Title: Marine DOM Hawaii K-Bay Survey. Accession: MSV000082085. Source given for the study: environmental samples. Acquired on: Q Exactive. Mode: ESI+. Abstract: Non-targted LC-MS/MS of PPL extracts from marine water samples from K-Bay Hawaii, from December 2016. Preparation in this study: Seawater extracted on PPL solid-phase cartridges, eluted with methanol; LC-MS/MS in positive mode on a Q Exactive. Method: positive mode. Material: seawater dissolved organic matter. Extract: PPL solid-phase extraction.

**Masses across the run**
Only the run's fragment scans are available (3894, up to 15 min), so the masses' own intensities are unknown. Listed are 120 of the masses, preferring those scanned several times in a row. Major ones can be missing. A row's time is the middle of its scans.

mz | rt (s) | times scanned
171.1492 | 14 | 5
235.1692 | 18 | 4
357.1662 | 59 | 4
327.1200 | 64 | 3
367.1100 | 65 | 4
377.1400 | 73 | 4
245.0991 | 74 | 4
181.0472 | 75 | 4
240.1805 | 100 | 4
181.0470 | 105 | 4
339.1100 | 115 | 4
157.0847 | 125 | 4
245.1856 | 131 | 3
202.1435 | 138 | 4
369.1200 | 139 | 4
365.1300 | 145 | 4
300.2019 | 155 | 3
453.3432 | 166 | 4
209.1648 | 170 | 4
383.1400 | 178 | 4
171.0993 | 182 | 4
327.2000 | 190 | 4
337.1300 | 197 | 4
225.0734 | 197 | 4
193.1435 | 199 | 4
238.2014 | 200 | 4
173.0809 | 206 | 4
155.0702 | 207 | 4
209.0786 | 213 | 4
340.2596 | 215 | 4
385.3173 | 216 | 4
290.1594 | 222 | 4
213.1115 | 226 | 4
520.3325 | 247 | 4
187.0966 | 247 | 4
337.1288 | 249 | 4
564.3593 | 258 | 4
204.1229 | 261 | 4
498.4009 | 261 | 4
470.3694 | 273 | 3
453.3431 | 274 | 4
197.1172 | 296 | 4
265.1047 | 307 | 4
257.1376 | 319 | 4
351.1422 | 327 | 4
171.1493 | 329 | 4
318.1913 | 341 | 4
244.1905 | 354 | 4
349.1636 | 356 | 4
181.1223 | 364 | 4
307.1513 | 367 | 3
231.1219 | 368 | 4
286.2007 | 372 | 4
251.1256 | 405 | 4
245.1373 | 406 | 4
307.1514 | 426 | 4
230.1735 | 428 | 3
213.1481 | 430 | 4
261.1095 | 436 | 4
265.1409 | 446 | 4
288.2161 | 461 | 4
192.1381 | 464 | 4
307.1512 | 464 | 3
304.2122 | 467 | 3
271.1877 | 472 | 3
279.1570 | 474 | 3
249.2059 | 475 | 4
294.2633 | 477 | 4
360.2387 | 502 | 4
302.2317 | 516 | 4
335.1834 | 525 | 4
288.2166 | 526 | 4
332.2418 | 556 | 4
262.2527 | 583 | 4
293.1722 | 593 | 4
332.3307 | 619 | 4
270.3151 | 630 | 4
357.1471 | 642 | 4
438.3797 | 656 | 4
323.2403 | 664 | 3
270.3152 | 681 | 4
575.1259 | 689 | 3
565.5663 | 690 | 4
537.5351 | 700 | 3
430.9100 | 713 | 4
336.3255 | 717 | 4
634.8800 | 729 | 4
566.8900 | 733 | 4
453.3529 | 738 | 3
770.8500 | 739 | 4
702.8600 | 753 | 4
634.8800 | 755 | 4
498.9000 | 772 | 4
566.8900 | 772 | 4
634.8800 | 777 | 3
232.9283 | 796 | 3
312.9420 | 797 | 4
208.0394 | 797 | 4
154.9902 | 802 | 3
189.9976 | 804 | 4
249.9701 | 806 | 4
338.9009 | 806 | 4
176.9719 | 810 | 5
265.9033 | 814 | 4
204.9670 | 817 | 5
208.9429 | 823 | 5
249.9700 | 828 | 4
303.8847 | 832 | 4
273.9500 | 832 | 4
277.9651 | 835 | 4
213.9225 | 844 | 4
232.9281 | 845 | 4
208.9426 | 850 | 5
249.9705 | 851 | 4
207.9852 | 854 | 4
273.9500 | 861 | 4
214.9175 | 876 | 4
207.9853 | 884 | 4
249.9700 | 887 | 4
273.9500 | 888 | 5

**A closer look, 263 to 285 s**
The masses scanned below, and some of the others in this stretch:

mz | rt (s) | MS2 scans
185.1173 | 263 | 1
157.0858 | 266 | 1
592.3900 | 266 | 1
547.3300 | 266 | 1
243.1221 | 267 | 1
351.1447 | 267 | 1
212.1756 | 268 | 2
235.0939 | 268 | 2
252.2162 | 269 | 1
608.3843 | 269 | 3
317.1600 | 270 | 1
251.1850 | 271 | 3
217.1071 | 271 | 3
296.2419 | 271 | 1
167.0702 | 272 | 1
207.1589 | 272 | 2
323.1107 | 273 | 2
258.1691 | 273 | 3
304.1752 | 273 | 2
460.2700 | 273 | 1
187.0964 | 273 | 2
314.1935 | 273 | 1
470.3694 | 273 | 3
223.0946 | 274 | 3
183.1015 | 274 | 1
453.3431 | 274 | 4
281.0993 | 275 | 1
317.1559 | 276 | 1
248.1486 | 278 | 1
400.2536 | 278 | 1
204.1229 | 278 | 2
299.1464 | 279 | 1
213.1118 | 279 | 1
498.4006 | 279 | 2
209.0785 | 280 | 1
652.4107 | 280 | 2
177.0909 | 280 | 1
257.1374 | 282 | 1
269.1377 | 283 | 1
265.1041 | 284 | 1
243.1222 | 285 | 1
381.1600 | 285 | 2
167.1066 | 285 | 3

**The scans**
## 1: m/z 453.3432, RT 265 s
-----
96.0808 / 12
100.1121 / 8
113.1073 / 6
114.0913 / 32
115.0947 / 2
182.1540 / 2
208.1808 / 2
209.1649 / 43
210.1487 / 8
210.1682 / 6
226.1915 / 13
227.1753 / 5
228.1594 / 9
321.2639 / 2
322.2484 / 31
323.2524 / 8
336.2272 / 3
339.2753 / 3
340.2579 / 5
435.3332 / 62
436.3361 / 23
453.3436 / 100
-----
Fragment formulas: 435.3332 C24H43N4O3+, 322.2484 C18H32N3O2+, 226.1915 C12H24N3O+, 209.1649 C12H21N2O+, 114.0913 C6H12NO+, 96.0808 C6H10N+. Composition C24H45N4O4+; not identified further. Estimated probability 0.99. Likely class: Lactams.

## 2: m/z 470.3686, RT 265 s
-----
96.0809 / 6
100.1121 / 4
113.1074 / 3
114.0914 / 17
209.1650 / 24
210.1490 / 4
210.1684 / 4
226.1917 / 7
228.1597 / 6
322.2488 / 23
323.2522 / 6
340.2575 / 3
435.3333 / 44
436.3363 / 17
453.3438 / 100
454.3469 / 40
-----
Fragments: 453.3438 C24H45N4O4+, 435.3333 C24H43N4O3+, 209.1650 C12H21N2O+. Tentatively O=C1CCCCCNC(=O)CCCCCNC(=O)CCCCCNC(=O)CCCCCN1 (C24H44N4O4, [M+NH4]+). Estimated probability 0.61.
Possible structures for C24H44N4O4 [M+NH4]+ (probability):
  O=C1CCCCCNC(=O)CCCCCNC(=O)CCCCCNC(=O)CCCCCN1 0.61
  something else 0.39

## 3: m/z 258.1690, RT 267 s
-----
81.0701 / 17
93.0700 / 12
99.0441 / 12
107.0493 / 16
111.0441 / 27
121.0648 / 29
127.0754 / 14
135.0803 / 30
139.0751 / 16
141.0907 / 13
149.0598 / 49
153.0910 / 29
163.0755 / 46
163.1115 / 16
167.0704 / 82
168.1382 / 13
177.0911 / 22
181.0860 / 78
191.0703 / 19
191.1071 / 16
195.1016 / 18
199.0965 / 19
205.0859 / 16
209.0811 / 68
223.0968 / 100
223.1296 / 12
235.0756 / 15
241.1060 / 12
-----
Ion formula probably C13H24NO4+. Another ion of the same compound would help confirm this. Estimated probability 0.86.

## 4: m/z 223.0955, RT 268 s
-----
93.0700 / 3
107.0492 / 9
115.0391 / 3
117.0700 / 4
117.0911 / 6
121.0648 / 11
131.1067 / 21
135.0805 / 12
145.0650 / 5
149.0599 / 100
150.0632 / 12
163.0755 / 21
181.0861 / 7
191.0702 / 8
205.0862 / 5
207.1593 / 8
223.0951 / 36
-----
Composition C12H15O4+; not identified further. Estimated probability 1.00.

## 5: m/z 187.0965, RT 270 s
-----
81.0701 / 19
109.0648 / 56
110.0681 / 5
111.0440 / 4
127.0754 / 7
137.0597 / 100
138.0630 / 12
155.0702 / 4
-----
Composition C9H15O4+; not identified further. Estimated probability 1.00.

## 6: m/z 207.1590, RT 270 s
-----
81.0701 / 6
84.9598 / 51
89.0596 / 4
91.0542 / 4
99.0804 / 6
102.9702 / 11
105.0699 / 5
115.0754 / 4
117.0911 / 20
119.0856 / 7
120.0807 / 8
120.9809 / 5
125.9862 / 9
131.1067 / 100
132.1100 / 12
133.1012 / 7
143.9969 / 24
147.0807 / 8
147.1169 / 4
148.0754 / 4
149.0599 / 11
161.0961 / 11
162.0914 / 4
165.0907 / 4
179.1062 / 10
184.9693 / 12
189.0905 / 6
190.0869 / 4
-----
Assigned ions: 131.1067 C7H15O2+, 117.0911 C6H13O2+. Ion C10H23O4+, likely [M+H]+ of C10H22O4; structure open.

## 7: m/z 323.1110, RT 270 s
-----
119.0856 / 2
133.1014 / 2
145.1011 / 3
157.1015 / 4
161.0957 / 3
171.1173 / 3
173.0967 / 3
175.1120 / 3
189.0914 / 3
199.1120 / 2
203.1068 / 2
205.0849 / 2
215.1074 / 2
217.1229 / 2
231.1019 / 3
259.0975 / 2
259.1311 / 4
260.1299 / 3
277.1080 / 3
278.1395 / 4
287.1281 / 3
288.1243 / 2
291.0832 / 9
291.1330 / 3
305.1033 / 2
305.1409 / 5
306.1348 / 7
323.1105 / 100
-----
Small ions: 171.1173 C13H15+, 157.1015 C12H13+, 145.1011 C11H13+, 133.1014 C10H13+, 119.0856 C9H11+.

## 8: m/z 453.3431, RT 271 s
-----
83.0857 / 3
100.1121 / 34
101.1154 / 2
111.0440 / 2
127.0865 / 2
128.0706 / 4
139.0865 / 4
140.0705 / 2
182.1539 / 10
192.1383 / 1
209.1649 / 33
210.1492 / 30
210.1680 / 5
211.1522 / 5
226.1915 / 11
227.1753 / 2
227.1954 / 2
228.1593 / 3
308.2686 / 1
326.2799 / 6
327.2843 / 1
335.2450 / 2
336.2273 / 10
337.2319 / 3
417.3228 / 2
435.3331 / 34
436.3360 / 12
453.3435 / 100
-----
Appears at about the same time as scan 2, and together they fit one molecule, C24H44N4O4, as [M+NH4]+ there and [M+H]+ here. That would make the ion C24H45N4O4+.

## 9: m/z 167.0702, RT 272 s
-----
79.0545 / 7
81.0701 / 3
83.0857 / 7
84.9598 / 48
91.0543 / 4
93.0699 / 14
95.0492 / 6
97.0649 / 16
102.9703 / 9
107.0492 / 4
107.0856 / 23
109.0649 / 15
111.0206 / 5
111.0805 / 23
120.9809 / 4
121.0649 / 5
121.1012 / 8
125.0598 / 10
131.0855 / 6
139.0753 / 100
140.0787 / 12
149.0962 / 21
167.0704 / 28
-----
Ion C9H11O3+, likely [M+H]+ of C9H10O3; structure open. Estimated probability 0.73.

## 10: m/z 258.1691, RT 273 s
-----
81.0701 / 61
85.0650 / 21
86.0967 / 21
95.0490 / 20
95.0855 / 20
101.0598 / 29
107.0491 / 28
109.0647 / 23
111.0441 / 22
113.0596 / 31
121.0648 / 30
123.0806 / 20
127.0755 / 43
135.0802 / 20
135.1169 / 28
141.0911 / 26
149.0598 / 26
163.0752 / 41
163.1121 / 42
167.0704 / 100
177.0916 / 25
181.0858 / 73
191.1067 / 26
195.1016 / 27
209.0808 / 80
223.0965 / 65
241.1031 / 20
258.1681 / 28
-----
Small ions: 135.1169 C10H15+, 95.0855 C7H11+, 86.0967 C5H12N+, 85.0650 C5H9O+, 81.0701 C6H9+. Often a marker: 86.0967 (leucine or isoleucine immonium); isomers are possible.

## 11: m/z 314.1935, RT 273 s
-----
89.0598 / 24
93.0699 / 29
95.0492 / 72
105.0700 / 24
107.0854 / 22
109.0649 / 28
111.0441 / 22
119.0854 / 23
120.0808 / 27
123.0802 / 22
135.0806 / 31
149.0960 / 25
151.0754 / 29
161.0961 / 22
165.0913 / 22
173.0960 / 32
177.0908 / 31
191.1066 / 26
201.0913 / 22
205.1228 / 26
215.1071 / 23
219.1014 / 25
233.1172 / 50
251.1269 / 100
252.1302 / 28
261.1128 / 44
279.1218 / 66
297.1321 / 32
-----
Small ions: 120.0808 C8H10N+, 119.0854 C9H11+, 105.0700 C8H9+, 93.0699 C7H9+, 89.0598 C4H9O2+. Often a marker: 120.0808 (phenylalanine immonium), 89.0598 (polyethylene glycol unit); isomers are possible.

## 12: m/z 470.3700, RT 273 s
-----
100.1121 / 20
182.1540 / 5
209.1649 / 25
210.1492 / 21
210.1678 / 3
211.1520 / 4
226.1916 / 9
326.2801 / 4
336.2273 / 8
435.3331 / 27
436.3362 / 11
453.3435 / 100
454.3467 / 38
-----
Assigned product ions: 453.3435 C24H45N4O4+, 435.3331 C24H43N4O3+. Tentatively O=C1CCCCC(=O)NCCCCCCNC(=O)CCCCC(=O)NCCCCCCN1 (C24H44N4O4, [M+NH4]+). Estimated probability 0.65. Likely class: Lactams.
Possible structures for C24H44N4O4 [M+NH4]+ (probability):
  O=C1CCCCC(=O)NCCCCCCNC(=O)CCCCC(=O)NCCCCCCN1 0.65
  something else 0.35

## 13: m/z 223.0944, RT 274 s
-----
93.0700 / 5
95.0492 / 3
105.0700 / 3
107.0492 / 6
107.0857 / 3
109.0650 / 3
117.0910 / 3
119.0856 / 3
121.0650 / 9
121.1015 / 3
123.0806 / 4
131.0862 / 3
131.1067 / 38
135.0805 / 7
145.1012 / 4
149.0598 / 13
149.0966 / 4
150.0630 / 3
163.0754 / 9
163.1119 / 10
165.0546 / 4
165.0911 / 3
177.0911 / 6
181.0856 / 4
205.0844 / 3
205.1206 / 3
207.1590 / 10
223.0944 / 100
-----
Peaks explained: 163.0754 C10H11O2+, 149.0598 C9H9O2+, 131.1067 C7H15O2+, 121.0650 C8H9O+. Ion C10H16NaO4+, likely [M+Na]+ of C10H16O4; structure open. Estimated probability 0.84.

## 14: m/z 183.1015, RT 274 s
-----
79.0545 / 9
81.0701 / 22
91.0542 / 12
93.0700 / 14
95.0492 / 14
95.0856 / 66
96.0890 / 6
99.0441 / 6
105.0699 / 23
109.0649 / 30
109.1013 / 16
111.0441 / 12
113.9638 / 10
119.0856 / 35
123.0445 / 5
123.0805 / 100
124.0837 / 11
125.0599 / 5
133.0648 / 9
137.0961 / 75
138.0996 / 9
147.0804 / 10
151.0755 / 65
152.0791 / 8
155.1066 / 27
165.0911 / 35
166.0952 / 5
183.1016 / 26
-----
Assigned product ions: 137.0961 C9H13O+, 123.0805 C8H11O+. Composition C10H15O3+; not identified further. Estimated probability 1.00.

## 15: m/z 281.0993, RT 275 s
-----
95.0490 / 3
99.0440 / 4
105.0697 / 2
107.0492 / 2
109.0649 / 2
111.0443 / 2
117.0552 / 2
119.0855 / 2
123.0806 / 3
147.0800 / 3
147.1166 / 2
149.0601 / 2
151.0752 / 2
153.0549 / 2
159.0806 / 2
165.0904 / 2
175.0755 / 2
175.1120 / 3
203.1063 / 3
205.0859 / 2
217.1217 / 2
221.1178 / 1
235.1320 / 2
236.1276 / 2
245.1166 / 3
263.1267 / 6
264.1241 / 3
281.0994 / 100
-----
Composition C12H18NaO6+; not identified further. Another ion of the same compound would help confirm this. Estimated probability 0.97.

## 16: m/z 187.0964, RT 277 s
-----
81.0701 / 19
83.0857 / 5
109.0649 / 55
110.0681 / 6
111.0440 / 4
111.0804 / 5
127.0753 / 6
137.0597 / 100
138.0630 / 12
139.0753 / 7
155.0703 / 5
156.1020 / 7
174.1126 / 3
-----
Composition C9H15O4+; not identified further. Estimated probability 1.00.

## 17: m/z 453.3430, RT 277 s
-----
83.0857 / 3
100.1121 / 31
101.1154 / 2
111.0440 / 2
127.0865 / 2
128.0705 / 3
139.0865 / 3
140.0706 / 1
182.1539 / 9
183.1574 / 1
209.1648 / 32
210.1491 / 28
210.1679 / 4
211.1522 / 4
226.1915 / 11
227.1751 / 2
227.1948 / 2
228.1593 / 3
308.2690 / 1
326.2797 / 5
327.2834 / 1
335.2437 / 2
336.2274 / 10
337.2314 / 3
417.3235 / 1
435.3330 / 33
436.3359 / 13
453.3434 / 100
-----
Comes out with scan 2, and the two masses fit one molecule, C24H44N4O4, as [M+NH4]+ there and [M+H]+ here. The ion is then C24H45N4O4+.

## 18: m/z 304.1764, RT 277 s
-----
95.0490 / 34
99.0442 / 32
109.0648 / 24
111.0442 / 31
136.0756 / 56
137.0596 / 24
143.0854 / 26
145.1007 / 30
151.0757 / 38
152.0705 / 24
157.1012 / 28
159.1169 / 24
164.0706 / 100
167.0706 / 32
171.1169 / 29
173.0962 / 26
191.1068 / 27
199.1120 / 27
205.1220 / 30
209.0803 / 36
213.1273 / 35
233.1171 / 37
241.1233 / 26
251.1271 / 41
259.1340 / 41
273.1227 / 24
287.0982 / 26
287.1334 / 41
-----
Ion formula probably C14H26NO6+. The call may need more than this one scan. Estimated probability 0.54.

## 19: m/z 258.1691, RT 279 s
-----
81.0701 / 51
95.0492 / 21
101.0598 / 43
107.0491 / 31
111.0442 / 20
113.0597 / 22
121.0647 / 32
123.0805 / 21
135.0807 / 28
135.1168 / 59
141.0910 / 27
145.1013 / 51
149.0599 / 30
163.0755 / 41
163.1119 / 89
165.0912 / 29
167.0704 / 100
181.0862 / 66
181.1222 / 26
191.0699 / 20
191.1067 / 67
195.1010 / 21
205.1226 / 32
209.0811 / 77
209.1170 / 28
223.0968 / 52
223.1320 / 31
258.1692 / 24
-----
Precursor loses H2O + NH3 to 223.1320. Small ions: 135.1168 C10H15+, 81.0701 C6H9+.

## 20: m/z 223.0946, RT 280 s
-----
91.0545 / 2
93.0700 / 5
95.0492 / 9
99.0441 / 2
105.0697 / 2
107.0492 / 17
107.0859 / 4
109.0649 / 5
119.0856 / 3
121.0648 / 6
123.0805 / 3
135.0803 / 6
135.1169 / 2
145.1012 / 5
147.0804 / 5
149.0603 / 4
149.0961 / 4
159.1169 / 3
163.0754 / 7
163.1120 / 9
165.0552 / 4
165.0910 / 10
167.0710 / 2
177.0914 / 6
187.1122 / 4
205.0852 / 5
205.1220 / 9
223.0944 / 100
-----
Fragment formulas: 165.0910 C10H13O2+, 163.0754 C10H11O2+, 107.0492 C7H7O+, 95.0492 C6H7O+. Ion C10H16NaO4+, likely [M+Na]+ of C10H16O4; structure open. Estimated probability 0.79.

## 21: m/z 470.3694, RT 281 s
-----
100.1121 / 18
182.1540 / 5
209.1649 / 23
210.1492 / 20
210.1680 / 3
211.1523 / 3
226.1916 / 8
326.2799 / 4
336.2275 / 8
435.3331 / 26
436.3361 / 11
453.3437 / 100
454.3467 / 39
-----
Fragments: 453.3437 C24H45N4O4+, 435.3331 C24H43N4O3+, 226.1916 C12H24N3O+, 210.1492 C12H20NO2+, 209.1649 C12H21N2O+, 100.1121 C6H14N+. Tentatively O=C1CCCCC(=O)NCCCCCCNC(=O)CCCCC(=O)NCCCCCCN1 (C24H44N4O4, [M+NH4]+). Estimated probability 0.66. Likely class: Lactams.
Possible structures for C24H44N4O4 [M+NH4]+ (probability):
  O=C1CCCCC(=O)NCCCCCCNC(=O)CCCCC(=O)NCCCCCCN1 0.66
  something else 0.34

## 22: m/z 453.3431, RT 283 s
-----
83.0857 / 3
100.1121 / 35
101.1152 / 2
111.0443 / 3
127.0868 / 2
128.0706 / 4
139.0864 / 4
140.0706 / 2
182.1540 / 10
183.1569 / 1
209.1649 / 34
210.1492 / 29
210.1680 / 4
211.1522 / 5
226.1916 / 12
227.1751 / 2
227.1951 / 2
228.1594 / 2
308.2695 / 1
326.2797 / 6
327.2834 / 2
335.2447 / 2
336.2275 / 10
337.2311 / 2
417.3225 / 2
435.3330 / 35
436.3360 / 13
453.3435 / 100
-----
This mass peaks at the same time as that of scan 2, and the two masses fit one molecule, C24H44N4O4, as [M+NH4]+ there and [M+H]+ here. The ion is then C24H45N4O4+.

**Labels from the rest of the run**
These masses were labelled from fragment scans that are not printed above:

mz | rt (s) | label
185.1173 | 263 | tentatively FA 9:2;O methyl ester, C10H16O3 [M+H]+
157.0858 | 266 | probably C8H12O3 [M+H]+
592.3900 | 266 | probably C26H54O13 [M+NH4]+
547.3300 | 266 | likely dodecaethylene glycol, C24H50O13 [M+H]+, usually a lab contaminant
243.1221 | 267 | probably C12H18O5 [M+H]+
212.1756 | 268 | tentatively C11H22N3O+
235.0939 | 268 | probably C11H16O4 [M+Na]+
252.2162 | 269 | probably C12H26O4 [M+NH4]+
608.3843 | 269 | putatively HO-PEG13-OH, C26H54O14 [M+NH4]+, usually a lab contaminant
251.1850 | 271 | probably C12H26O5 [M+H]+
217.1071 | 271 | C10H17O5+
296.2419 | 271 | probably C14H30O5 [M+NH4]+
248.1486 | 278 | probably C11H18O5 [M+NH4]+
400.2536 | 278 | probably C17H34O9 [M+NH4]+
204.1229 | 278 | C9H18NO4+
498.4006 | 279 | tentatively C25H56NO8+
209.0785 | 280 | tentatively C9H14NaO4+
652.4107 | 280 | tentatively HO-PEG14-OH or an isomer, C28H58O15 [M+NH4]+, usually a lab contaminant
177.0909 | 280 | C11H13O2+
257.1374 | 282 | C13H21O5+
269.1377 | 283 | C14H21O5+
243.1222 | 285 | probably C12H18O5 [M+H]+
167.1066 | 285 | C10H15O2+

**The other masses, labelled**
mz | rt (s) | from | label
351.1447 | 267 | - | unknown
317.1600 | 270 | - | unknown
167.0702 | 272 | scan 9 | probably C9H10O3 [M+H]+
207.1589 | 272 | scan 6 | probably C10H22O4 [M+H]+
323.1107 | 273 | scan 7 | unknown
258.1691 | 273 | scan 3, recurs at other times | tentatively C13H24NO4+ (perhaps background, or a peak's tail)
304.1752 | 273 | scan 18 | tentatively C14H26NO6+
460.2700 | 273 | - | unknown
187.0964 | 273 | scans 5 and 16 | C9H15O4+
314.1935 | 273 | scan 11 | unknown
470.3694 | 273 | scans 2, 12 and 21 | tentatively O=C1CCCCCNC(=O)CCCCCNC(=O)CCCCCNC(=O)CCCCCN1, C24H44N4O4 [M+NH4]+, usually a lab contaminant
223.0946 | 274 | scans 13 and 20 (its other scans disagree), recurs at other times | probably C10H16O4 [M+Na]+ (perhaps background, or a peak's tail)
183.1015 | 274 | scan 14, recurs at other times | C10H15O3+ (perhaps background, or a peak's tail)
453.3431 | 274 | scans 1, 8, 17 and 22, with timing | probably [M+H]+ of the molecule that gives 470.3694 (tentatively O=C1CCCCCNC(=O)CCCCCNC(=O)CCCCCNC(=O)CCCCCN1), usually a lab contaminant
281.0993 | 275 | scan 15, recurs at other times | probably C12H18NaO6+ (perhaps background, or a peak's tail)
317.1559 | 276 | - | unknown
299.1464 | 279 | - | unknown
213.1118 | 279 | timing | probably [M+H-H2O]+ of the molecule that gives 248.1486 (C11H18O5)
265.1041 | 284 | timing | probably [M+Na]+ of the molecule that gives 243.1222 (C12H18O5)
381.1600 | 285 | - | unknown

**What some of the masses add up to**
- At 273 s, 2 masses probably come from one molecule, tentatively O=C1CCCCCNC(=O)CCCCCNC(=O)CCCCCNC(=O)CCCCCN1 (C24H44N4O4), usually a lab contaminant: 470.3694 [M+NH4]+ and 453.3431 [M+H]+.
- At 278 s, 2 masses probably come from one molecule, C11H18O5: 248.1486 [M+NH4]+ and 213.1118 [M+H-H2O]+.
- At 285 s, 2 masses probably come from one molecule, C12H18O5: 243.1222 [M+H]+ and 265.1041 [M+Na]+.